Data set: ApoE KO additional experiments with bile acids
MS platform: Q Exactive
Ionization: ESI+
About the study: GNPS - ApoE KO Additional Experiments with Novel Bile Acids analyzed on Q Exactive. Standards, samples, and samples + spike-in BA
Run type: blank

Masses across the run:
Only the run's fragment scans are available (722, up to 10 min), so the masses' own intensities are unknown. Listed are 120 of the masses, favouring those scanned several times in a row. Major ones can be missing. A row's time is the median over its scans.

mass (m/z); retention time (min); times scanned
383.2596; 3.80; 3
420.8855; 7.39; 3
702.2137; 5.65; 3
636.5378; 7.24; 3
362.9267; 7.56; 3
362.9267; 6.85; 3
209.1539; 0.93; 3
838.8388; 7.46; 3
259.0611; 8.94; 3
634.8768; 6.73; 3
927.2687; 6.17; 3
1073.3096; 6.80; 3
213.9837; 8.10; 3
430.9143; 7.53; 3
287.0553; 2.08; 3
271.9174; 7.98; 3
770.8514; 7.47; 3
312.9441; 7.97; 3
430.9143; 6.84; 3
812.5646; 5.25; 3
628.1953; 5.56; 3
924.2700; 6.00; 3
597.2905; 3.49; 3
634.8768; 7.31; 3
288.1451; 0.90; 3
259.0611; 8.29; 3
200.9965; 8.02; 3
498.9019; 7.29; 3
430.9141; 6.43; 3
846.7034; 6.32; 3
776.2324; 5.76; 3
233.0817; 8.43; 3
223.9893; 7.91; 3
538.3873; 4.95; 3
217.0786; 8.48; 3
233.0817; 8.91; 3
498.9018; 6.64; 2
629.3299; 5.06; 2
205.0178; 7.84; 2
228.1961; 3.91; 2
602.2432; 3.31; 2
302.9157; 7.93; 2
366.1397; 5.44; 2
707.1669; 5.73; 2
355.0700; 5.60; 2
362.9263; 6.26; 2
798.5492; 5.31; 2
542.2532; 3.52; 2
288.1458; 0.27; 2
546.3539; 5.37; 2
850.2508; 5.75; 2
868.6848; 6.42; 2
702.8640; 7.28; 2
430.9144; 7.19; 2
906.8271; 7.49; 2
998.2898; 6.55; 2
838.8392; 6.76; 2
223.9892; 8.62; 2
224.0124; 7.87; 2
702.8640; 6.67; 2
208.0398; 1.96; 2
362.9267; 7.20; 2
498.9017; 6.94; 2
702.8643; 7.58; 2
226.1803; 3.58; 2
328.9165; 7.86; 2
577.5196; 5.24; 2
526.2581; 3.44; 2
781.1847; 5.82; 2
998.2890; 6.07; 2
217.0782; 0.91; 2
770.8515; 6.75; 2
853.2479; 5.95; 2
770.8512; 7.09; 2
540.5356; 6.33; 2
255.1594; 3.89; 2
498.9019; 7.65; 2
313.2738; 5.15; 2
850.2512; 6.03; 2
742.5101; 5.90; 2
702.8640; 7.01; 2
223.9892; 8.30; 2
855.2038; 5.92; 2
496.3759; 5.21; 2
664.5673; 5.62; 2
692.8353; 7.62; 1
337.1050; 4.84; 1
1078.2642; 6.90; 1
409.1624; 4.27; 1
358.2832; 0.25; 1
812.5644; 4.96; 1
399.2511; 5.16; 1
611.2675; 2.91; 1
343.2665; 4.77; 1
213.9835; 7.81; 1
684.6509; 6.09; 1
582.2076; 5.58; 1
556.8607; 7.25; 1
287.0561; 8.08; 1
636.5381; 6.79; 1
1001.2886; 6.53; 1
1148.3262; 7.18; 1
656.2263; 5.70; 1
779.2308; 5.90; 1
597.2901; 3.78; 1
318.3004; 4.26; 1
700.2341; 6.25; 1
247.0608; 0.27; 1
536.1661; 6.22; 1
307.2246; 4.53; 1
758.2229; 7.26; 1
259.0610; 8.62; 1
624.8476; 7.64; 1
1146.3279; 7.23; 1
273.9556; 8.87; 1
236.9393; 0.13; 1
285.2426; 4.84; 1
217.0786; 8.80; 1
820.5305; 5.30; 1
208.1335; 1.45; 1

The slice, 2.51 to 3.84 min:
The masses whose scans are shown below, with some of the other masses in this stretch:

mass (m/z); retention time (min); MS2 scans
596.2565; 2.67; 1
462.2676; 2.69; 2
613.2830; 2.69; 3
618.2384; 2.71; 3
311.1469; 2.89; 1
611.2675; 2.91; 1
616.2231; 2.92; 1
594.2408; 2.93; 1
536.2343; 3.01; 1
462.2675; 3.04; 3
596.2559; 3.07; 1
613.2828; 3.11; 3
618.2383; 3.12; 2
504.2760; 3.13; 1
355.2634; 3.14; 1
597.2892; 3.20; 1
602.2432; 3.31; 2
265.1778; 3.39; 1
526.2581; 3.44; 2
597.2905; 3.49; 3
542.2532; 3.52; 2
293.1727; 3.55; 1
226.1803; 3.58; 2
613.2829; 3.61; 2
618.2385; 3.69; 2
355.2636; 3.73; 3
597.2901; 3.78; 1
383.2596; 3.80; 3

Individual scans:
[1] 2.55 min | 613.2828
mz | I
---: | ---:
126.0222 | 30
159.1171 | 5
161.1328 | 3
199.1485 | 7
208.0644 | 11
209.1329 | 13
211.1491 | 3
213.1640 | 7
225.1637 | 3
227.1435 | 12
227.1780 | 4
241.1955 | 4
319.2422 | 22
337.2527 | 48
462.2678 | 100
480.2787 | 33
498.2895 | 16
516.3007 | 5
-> Composition C26H49N2O10S2+; not identified further.

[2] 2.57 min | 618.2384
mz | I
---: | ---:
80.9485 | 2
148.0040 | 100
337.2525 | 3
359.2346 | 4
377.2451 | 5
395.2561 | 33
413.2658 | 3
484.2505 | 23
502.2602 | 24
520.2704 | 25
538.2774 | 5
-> Tentatively 3-Sulfocholyltaurine, CC(CCC(=O)NCCS(=O)(=O)O)C1CCC2C3C(O)CC4CC(OS(=O)(=O)O)CCC4(C)C3CC(O)C12C or a related isomer (C26H45NO10S2, [M+Na]+). Confidence 0.52. Class: Steroids and steroid derivatives.
Annotated peaks: 484.2505: C25H40O7S+•; 520.2704: C26H43NNaO6S+ (H2O4S lost)
Structure candidates for C26H45NO10S2 [M+Na]+, most likely first: 3-Sulfocholyltaurine, CC(CCC(=O)NCCS(=O)(=O)O)C1CCC2C3C(O)CC4CC(OS(=O)(=O)O)CCC4(C)C3CC(O)C12C: 14%; CC(CCC(=O)NCCS(=O)(=O)O)C1CCC2C3C(OS(=O)(=O)O)CC4CC(O)CCC4(C)C3CC(O)C12C: 9%; CC(CCC(=O)NCCS(=O)(=O)O)C1CCC2C3C(OS(=O)(=O)O)C(O)C4CC(O)CCC4(C)C3CCC12C: 7%; other: 70%

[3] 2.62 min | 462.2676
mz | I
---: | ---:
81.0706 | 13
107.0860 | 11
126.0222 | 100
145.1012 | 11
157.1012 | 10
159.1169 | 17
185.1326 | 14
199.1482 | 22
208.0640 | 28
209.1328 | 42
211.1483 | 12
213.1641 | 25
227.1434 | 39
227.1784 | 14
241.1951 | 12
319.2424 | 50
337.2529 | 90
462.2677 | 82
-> Tentative composition C26H40NO4S+. Confidence 0.64.
Annotated peaks: 81.0706: C6H9+; 107.0860: C8H11+; 126.0222: C2H8NO3S+; 145.1012: C11H13+; 157.1012: C12H13+; 159.1169: C12H15+; 185.1326: C14H17+; 199.1482: C15H19+; 208.0640: C7H14NO4S+; 209.1328: C16H17+; 211.1483: C16H19+; 213.1641: C16H21+; 227.1434: C16H19O+; 241.1951: C18H25+; 319.2424: C24H31+; 337.2529: C24H33O+; 462.2677: C26H40NO4S+ precursor

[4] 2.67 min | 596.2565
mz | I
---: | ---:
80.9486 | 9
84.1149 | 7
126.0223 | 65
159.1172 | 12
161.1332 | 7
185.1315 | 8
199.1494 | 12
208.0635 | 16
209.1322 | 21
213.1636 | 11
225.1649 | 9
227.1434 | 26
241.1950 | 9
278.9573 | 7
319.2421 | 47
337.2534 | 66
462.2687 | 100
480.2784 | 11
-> Composition C26H46NO10S2+; not identified further. Confidence 0.96. Class: Steroids and steroid derivatives.
Annotated peaks: 126.0223: C2H8NO3S+; 159.1172: C12H15+; 161.1332: C12H17+; 199.1494: C15H19+; 208.0635: C7H14NO4S+; 209.1322: C16H17+; 213.1636: C16H21+; 225.1649: C17H21+; 227.1434: C16H19O+; 241.1950: C18H25+; 319.2421: C24H31+; 337.2534: C24H33O+

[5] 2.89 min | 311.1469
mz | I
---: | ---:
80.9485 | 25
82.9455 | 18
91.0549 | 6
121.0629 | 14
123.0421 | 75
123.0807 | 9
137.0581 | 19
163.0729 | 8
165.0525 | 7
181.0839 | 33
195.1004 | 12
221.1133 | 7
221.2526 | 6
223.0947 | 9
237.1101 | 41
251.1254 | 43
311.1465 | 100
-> Tentative composition C14H24NaO6+. The call may need more than this one scan. Confidence 0.67.
Annotated peaks: 91.0549: C7H7+; 121.0629: C6H10NaO+; 123.0421: C5H8NaO2+; 123.0807: C8H11O+; 137.0581: C6H10NaO2+; 163.0729: C8H12NaO2+; 165.0525: C7H10NaO3+; 181.0839: C8H14NaO3+; 195.1004: C9H16NaO3+; 223.0947: C10H16NaO4+ (C4H8O2 lost); 237.1101: C11H18NaO4+ (C3H6O2 lost); 251.1254: C12H20NaO4+ (C2H4O2 lost); 311.1465: C14H24NaO6+ precursor

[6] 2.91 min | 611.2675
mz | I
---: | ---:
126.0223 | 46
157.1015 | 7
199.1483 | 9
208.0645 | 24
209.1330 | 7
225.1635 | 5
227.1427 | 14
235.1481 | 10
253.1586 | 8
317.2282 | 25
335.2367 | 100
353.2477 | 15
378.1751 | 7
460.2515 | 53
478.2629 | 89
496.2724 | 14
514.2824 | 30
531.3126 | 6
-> Ion C26H47N2O10S2+, likely [M+NH4]+ of C26H43NO10S2; structure open. Confidence 0.72. Class: Steroids and steroid derivatives.
Annotated peaks: 126.0223: C2H8NO3S+; 157.1015: C12H13+; 199.1483: C15H19+; 208.0645: C7H14NO4S+; 225.1635: C17H21+; 227.1427: C16H19O+; 317.2282: C24H29+; 460.2515: C23H40O7S+•; 531.3126: C26H47N2O7S+ (SO3 lost)
Structure candidates for C26H43NO10S2 [M+NH4]+, most likely first: CC(CCC(=O)NCCS(=O)(=O)O)C1CCC2C3C(=O)CC4CC(OS(=O)(=O)O)CCC4(C)C3CC(O)C12C (in silico): 12%; other: 88%

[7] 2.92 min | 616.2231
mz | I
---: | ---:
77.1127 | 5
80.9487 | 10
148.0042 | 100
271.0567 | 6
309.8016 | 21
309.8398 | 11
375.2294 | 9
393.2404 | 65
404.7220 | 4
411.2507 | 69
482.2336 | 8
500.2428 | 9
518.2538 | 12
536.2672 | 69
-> Appears at about the same time as scan 6, and the two masses fit one molecule, C26H43NO10S2, as [M+NH4]+ there and [M+Na]+ here. The ion is then C26H43NNaO10S2+.
Annotated peaks: 411.2507: C24H36NaO4+; 536.2672: C26H43NNaO7S+ (SO3 lost)
Structure candidates for C26H43NO10S2 [M+Na]+, most likely first: CC(CCC(=O)NCCS(=O)(=O)O)C1CCC2C3C(=O)CC4CC(OS(=O)(=O)O)CCC4(C)C3CC(O)C12C (in silico): 7%; CC(CCC(=O)NCCS(=O)(=O)O)C1CCC2C3C(OS(=O)(=O)O)CC4CC(=O)CCC4(C)C3CC(O)C12C (in silico): 4%; other: 89%

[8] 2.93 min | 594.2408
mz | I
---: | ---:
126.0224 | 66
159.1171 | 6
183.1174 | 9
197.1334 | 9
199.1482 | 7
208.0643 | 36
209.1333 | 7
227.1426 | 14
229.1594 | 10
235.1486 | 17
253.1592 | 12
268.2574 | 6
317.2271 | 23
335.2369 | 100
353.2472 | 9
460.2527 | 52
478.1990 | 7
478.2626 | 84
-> Appears at about the same time as scan 6, and together they fit one molecule, C26H43NO10S2, as [M+NH4]+ there and [M+H]+ here. That would make the ion C26H44NO10S2+.
Annotated peaks: 126.0224: C2H8NO3S+; 159.1171: C12H15+; 183.1174: C14H15+; 197.1334: C15H17+; 199.1482: C15H19+; 208.0643: C7H14NO4S+; 209.1333: C16H17+; 227.1426: C16H19O+; 229.1594: C16H21O+; 235.1486: C18H19+; 253.1592: C18H21O+; 317.2271: C24H29+; 335.2369: C24H31O+; 353.2472: C24H33O2+
Structure candidates for C26H43NO10S2 [M+H]+, most likely first: CC(CCC(=O)NCCS(=O)(=O)O)C1CCC2C3C(OS(=O)(=O)O)CC4CC(=O)CCC4(C)C3CC(O)C12C (in silico): 10%; CC(CCC(=O)NCCS(=O)(=O)O)C1CCC2C3C(=O)CC4CC(OS(=O)(=O)O)CCC4(C)C3CC(O)C12C (in silico): 4%; CC(CCC(=O)NCCS(=O)(=O)O)C1CCC2C3C(O)CC4CC(=O)CCC4(C)C3CC(OS(=O)(=O)O)C12C (in silico): 3%; other: 83%

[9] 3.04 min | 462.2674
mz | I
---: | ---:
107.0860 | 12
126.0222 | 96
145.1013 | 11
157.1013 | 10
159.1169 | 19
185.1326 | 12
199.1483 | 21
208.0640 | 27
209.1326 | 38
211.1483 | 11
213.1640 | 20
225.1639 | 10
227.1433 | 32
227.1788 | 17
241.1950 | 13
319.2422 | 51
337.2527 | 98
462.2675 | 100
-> Tentative composition C26H40NO4S+. Confidence 0.64.
Annotated peaks: 107.0860: C8H11+; 126.0222: C2H8NO3S+; 145.1013: C11H13+; 157.1013: C12H13+; 159.1169: C12H15+; 185.1326: C14H17+; 199.1483: C15H19+; 208.0640: C7H14NO4S+; 209.1326: C16H17+; 211.1483: C16H19+; 213.1640: C16H21+; 225.1639: C17H21+; 227.1433: C16H19O+; 241.1950: C18H25+; 319.2422: C24H31+; 337.2527: C24H33O+; 462.2675: C26H40NO4S+ precursor

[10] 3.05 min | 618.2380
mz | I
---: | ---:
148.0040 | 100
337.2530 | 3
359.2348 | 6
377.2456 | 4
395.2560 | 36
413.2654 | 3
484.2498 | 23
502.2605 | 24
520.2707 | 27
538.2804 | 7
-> Tentatively 3-Sulfocholyltaurine, CC(CCC(=O)NCCS(=O)(=O)O)C1CCC2C3C(O)CC4CC(OS(=O)(=O)O)CCC4(C)C3CC(O)C12C or a related isomer (C26H45NO10S2, [M+Na]+). Confidence 0.52. Class: Steroids and steroid derivatives.
Annotated peaks: 484.2498: C25H40O7S+•; 502.2605: C25H42O8S+•; 520.2707: C26H43NNaO6S+ (H2O4S lost); 538.2804: C26H45NNaO7S+ (SO3 lost)
Structure candidates for C26H45NO10S2 [M+Na]+, most likely first: 3-Sulfocholyltaurine, CC(CCC(=O)NCCS(=O)(=O)O)C1CCC2C3C(O)CC4CC(OS(=O)(=O)O)CCC4(C)C3CC(O)C12C: 14%; CC(CCC(=O)NCCS(=O)(=O)O)C1CCC2C3C(OS(=O)(=O)O)CC4CC(O)CCC4(C)C3CC(O)C12C: 9%; CC(CCC(=O)NCCS(=O)(=O)O)C1CCC2C3C(OS(=O)(=O)O)C(O)C4CC(O)CCC4(C)C3CCC12C: 7%; other: 70%

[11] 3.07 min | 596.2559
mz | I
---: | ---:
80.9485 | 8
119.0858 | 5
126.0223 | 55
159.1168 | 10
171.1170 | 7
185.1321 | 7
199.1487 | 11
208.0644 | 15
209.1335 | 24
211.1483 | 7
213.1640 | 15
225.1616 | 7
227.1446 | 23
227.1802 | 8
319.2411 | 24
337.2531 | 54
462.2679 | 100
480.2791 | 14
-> Composition C26H46NO10S2+; not identified further. Confidence 0.96. Class: Steroids and steroid derivatives.
Annotated peaks: 119.0858: C9H11+; 126.0223: C2H8NO3S+; 159.1168: C12H15+; 171.1170: C13H15+; 185.1321: C14H17+; 199.1487: C15H19+; 208.0644: C7H14NO4S+; 209.1335: C16H17+; 211.1483: C16H19+; 213.1640: C16H21+; 227.1802: C17H23+; 337.2531: C24H33O+

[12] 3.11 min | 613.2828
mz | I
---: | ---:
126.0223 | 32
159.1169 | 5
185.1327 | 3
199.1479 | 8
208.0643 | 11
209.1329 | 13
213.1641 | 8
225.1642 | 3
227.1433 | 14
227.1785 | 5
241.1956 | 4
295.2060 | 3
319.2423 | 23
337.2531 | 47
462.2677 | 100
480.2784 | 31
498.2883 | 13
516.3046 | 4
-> Composition C26H49N2O10S2+; not identified further. Confidence 0.97. Class: Steroids and steroid derivatives.
Annotated peaks: 126.0223: C2H8NO3S+; 159.1169: C12H15+; 199.1479: C15H19+; 208.0643: C7H14NO4S+; 213.1641: C16H21+; 227.1433: C16H19O+

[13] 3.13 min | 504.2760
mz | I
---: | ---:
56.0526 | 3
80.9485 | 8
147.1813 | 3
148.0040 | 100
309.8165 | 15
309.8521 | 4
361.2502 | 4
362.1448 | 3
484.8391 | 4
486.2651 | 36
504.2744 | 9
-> Ion C26H43NNaO5S+, likely [M+Na]+ of C26H43NO5S; structure open. Confidence 0.79. Class: Steroids and steroid derivatives.
Annotated peaks: 486.2651: C26H41NNaO4S+ (H2O lost); 504.2744: C26H43NNaO5S+ precursor

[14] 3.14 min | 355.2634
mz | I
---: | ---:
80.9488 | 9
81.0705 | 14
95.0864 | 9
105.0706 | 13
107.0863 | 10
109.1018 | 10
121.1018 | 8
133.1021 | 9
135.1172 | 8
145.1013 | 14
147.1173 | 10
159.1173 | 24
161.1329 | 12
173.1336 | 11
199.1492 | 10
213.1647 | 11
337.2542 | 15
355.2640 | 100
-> Composition C24H35O2+; not identified further. Confidence 1.00. Class: Steroids and steroid derivatives.
Annotated peaks: 81.0705: C6H9+; 95.0864: C7H11+; 105.0706: C8H9+; 107.0863: C8H11+; 109.1018: C8H13+; 121.1018: C9H13+; 133.1021: C10H13+; 135.1172: C10H15+; 145.1013: C11H13+; 147.1173: C11H15+; 159.1173: C12H15+; 161.1329: C12H17+; 173.1336: C13H17+; 199.1492: C15H19+; 213.1647: C16H21+; 337.2542: C24H33O+ (H2O lost); 355.2640: C24H35O2+ precursor

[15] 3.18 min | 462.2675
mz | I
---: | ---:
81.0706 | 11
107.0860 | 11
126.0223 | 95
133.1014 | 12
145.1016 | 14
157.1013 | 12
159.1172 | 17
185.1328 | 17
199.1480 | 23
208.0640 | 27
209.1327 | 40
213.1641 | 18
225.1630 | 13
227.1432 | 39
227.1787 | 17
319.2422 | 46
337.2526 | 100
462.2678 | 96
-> Tentative composition C26H40NO4S+. Confidence 0.64.
Annotated peaks: 81.0706: C6H9+; 107.0860: C8H11+; 126.0223: C2H8NO3S+; 133.1014: C10H13+; 145.1016: C11H13+; 157.1013: C12H13+; 159.1172: C12H15+; 185.1328: C14H17+; 199.1480: C15H19+; 208.0640: C7H14NO4S+; 209.1327: C16H17+; 213.1641: C16H21+; 227.1432: C16H19O+; 319.2422: C24H31+; 337.2526: C24H33O+; 462.2678: C26H40NO4S+ precursor

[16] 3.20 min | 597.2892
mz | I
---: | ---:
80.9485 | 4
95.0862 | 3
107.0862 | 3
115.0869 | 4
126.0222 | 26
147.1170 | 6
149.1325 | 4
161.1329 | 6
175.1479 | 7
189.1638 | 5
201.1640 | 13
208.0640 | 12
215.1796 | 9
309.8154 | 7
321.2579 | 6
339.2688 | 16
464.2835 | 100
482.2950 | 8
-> Composition C26H49N2O9S2+; not identified further.

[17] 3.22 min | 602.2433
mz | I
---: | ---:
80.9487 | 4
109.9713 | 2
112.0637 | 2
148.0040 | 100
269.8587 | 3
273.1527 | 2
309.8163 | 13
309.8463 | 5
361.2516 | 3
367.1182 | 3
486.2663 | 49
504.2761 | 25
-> Ion C26H45NNaO9S2+, likely [M+Na]+ of C26H45NO9S2; structure open. Confidence 0.98. Class: Steroids and steroid derivatives.
Annotated peaks: 486.2663: C25H42O7S+•; 504.2761: C26H43NNaO5S+ (H2O4S lost)
Structure candidates for C26H45NO9S2 [M+Na]+, most likely first: Taurochenodeoxycholic acid 7-sulfate, CC(CCC(=O)NCCS(=O)(=O)O)C1CCC2C3C(OS(=O)(=O)O)CC4CC(O)CCC4(C)C3CCC12C: 5%; Taurochenodeoxycholic acid 3-sulfate, CC(CCC(=O)NCCS(=O)(=O)O)C1CCC2C3C(O)CC4CC(OS(=O)(=O)O)CCC4(C)C3CCC12C: 5%; other: 90%

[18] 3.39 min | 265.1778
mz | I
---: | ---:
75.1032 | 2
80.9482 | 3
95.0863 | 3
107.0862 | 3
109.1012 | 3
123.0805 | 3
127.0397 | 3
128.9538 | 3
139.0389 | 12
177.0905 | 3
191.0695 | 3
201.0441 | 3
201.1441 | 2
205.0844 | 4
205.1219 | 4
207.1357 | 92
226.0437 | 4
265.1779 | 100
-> Tentative composition C14H26NaO3+. Confidence 0.68.
Annotated peaks: 207.1357: C11H20NaO2+ (C3H6O lost); 265.1779: C14H26NaO3+ precursor

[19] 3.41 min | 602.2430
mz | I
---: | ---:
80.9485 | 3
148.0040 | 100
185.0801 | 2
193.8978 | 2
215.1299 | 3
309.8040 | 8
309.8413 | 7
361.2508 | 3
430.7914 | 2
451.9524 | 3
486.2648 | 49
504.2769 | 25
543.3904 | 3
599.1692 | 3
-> Ion C26H45NNaO9S2+, likely [M+Na]+ of C26H45NO9S2; structure open. Confidence 0.98. Class: Steroids and steroid derivatives.
Annotated peaks: 504.2769: C26H43NNaO5S+ (H2O4S lost)
Structure candidates for C26H45NO9S2 [M+Na]+, most likely first: Taurochenodeoxycholic acid 7-sulfate, CC(CCC(=O)NCCS(=O)(=O)O)C1CCC2C3C(OS(=O)(=O)O)CC4CC(O)CCC4(C)C3CCC12C: 5%; Taurochenodeoxycholic acid 3-sulfate, CC(CCC(=O)NCCS(=O)(=O)O)C1CCC2C3C(O)CC4CC(OS(=O)(=O)O)CCC4(C)C3CCC12C: 5%; other: 90%

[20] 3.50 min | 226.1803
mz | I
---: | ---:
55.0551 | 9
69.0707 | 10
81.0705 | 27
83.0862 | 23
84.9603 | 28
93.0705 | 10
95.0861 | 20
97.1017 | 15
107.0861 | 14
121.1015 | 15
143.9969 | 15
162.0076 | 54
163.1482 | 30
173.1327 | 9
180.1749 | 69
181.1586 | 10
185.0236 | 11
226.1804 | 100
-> Tentative composition C13H24NO2+. Confidence 0.80.
Annotated peaks: 55.0551: C4H7+; 69.0707: C5H9+; 81.0705: C6H9+; 83.0862: C6H11+; 93.0705: C7H9+; 95.0861: C7H11+; 97.1017: C7H13+; 107.0861: C8H11+; 121.1015: C9H13+; 163.1482: C12H19+ (CH5NO2 lost); 173.1327: C13H17+ (2 H2O + NH3 lost); 180.1749: C12H22N+ (CH2O2 lost); 181.1586: C12H21O+ (CH3NO lost); 226.1804: C13H24NO2+ precursor

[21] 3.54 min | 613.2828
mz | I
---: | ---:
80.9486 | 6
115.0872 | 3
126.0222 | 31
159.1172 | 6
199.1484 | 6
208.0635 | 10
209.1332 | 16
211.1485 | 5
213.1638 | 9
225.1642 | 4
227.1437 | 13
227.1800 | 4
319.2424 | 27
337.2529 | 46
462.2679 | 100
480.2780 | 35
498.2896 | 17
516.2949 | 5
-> Composition C26H49N2O10S2+; not identified further. Confidence 0.99. Class: Steroids and steroid derivatives.
Annotated peaks: 126.0222: C2H8NO3S+; 159.1172: C12H15+; 199.1484: C15H19+; 211.1485: C16H19+; 213.1638: C16H21+; 225.1642: C17H21+; 227.1437: C16H19O+; 227.1800: C17H23+

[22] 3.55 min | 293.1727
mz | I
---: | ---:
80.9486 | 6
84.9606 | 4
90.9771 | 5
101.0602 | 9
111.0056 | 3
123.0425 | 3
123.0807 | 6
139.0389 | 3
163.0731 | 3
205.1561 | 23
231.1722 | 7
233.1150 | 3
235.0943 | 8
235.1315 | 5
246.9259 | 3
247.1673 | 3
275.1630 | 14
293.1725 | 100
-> Tentative composition C15H26NaO4+. Confidence 0.73.
Annotated peaks: 101.0602: C5H9O2+; 111.0056: C3H4NaO3+; 123.0425: C5H8NaO2+; 123.0807: C8H11O+; 139.0389: C7H7O3+; 163.0731: C8H12NaO2+; 205.1561: C12H22NaO+ (C3H4O3 lost); 231.1722: C14H24NaO+ (CH2O3 lost); 233.1150: C12H18NaO3+ (C3H8O lost); 235.0943: C11H16NaO4+ (C4H10 lost); 235.1315: C12H20NaO3+ (C3H6O lost); 247.1673: C14H24NaO2+ (CH2O2 lost); 275.1630: C15H24NaO3+ (H2O lost); 293.1725: C15H26NaO4+ precursor

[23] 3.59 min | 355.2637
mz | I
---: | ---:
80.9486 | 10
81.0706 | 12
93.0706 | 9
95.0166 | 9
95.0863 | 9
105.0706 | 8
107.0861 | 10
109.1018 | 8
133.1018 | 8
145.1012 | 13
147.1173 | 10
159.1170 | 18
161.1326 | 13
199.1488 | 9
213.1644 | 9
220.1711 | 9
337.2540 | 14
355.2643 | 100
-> Composition C24H35O2+; not identified further. Confidence 0.99. Class: Steroids and steroid derivatives.
Annotated peaks: 81.0706: C6H9+; 93.0706: C7H9+; 95.0863: C7H11+; 105.0706: C8H9+; 107.0861: C8H11+; 109.1018: C8H13+; 133.1018: C10H13+; 145.1012: C11H13+; 147.1173: C11H15+; 159.1170: C12H15+; 161.1326: C12H17+; 199.1488: C15H19+; 213.1644: C16H21+; 337.2540: C24H33O+ (H2O lost); 355.2643: C24H35O2+ precursor

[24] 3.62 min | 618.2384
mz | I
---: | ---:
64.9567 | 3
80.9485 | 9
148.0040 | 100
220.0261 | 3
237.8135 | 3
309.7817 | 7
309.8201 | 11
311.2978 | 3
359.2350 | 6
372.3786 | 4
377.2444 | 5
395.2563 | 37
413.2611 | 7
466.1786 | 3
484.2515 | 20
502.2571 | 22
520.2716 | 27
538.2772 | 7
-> Tentatively 3-Sulfocholyltaurine, CC(CCC(=O)NCCS(=O)(=O)O)C1CCC2C3C(O)CC4CC(OS(=O)(=O)O)CCC4(C)C3CC(O)C12C or a related isomer (C26H45NO10S2, [M+Na]+). Confidence 0.51. Class: Steroids and steroid derivatives.
Annotated peaks: 484.2515: C22H39NNaO9+; 520.2716: C26H43NNaO6S+ (H2O4S lost)
Structure candidates for C26H45NO10S2 [M+Na]+, most likely first: 3-Sulfocholyltaurine, CC(CCC(=O)NCCS(=O)(=O)O)C1CCC2C3C(O)CC4CC(OS(=O)(=O)O)CCC4(C)C3CC(O)C12C: 14%; CC(CCC(=O)NCCS(=O)(=O)O)C1CCC2C3C(OS(=O)(=O)O)CC4CC(O)CCC4(C)C3CC(O)C12C: 9%; CC(CCC(=O)NCCS(=O)(=O)O)C1CCC2C3C(OS(=O)(=O)O)C(O)C4CC(O)CCC4(C)C3CCC12C: 7%; other: 70%

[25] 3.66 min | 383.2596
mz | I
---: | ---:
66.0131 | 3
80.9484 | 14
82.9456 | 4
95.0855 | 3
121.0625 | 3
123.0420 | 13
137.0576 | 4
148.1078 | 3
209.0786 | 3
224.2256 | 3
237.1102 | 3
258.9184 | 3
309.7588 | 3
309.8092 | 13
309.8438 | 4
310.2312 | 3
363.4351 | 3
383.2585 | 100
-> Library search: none. No confident formula. Fragments with one fitting formula: 148.1078 C5H14N3O2+, 95.0855 C7H11+.

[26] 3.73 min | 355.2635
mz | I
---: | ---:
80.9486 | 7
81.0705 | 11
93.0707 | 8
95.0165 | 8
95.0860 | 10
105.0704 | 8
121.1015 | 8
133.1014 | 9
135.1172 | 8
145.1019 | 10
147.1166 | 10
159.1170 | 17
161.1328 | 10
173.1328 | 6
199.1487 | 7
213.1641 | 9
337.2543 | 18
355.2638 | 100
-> Composition C24H35O2+; not identified further. Confidence 1.00. Class: Steroids and steroid derivatives.
Annotated peaks: 81.0705: C6H9+; 93.0707: C7H9+; 95.0860: C7H11+; 105.0704: C8H9+; 121.1015: C9H13+; 133.1014: C10H13+; 135.1172: C10H15+; 145.1019: C11H13+; 147.1166: C11H15+; 159.1170: C12H15+; 161.1328: C12H17+; 173.1328: C13H17+; 199.1487: C15H19+; 213.1641: C16H21+; 337.2543: C24H33O+ (H2O lost); 355.2638: C24H35O2+ precursor

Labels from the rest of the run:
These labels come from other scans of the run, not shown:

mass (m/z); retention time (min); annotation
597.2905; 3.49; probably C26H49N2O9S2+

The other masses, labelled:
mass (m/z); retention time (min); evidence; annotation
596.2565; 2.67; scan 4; C26H46NO10S2+
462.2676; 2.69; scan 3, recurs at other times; tentatively C26H40NO4S+ (perhaps background, or a peak's tail)
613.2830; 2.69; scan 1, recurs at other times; probably C26H49N2O10S2+ (perhaps background, or a peak's tail)
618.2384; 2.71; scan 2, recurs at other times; tentatively 3-Sulfocholyltaurine or an isomer, C26H45NO10S2 [M+Na]+ (perhaps background, or a peak's tail)
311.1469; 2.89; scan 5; tentatively C14H24NaO6+
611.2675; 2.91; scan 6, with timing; probably [M+NH4]+ of the molecule that gives 594.2408 (C26H43NO10S2)
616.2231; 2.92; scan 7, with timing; probably [M+Na]+ of the molecule that gives 594.2408 (C26H43NO10S2)
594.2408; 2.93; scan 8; probably C26H43NO10S2 [M+H]+
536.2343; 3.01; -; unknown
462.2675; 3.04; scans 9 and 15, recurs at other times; tentatively C26H40NO4S+ (perhaps background, or a peak's tail)
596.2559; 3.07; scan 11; C26H46NO10S2+
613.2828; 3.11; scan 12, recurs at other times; C26H49N2O10S2+ (perhaps background, or a peak's tail)
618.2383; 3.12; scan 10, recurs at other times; tentatively 3-Sulfocholyltaurine or an isomer, C26H45NO10S2 [M+Na]+ (perhaps background, or a peak's tail)
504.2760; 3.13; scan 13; probably C26H43NO5S [M+Na]+
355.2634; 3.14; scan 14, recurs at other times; C24H35O2+ (perhaps background, or a peak's tail)
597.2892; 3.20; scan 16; probably C26H49N2O9S2+
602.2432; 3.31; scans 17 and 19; probably C26H45NO9S2 [M+Na]+
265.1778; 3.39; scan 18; tentatively C14H26NaO3+
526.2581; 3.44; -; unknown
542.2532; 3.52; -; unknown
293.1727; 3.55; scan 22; tentatively C15H26NaO4+
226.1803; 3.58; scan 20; tentatively C13H24NO2+
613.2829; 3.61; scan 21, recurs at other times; C26H49N2O10S2+ (perhaps background, or a peak's tail)
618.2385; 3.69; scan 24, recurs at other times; tentatively 3-Sulfocholyltaurine or an isomer, C26H45NO10S2 [M+Na]+ (perhaps background, or a peak's tail)
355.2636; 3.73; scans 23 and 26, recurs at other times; C24H35O2+ (perhaps background, or a peak's tail)
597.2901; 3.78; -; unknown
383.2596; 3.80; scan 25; unknown

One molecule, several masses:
- At 2.93 min, 3 masses probably come from one molecule, C26H43NO10S2: 594.2408 [M+H]+, 616.2231 [M+Na]+ and 611.2675 [M+NH4]+.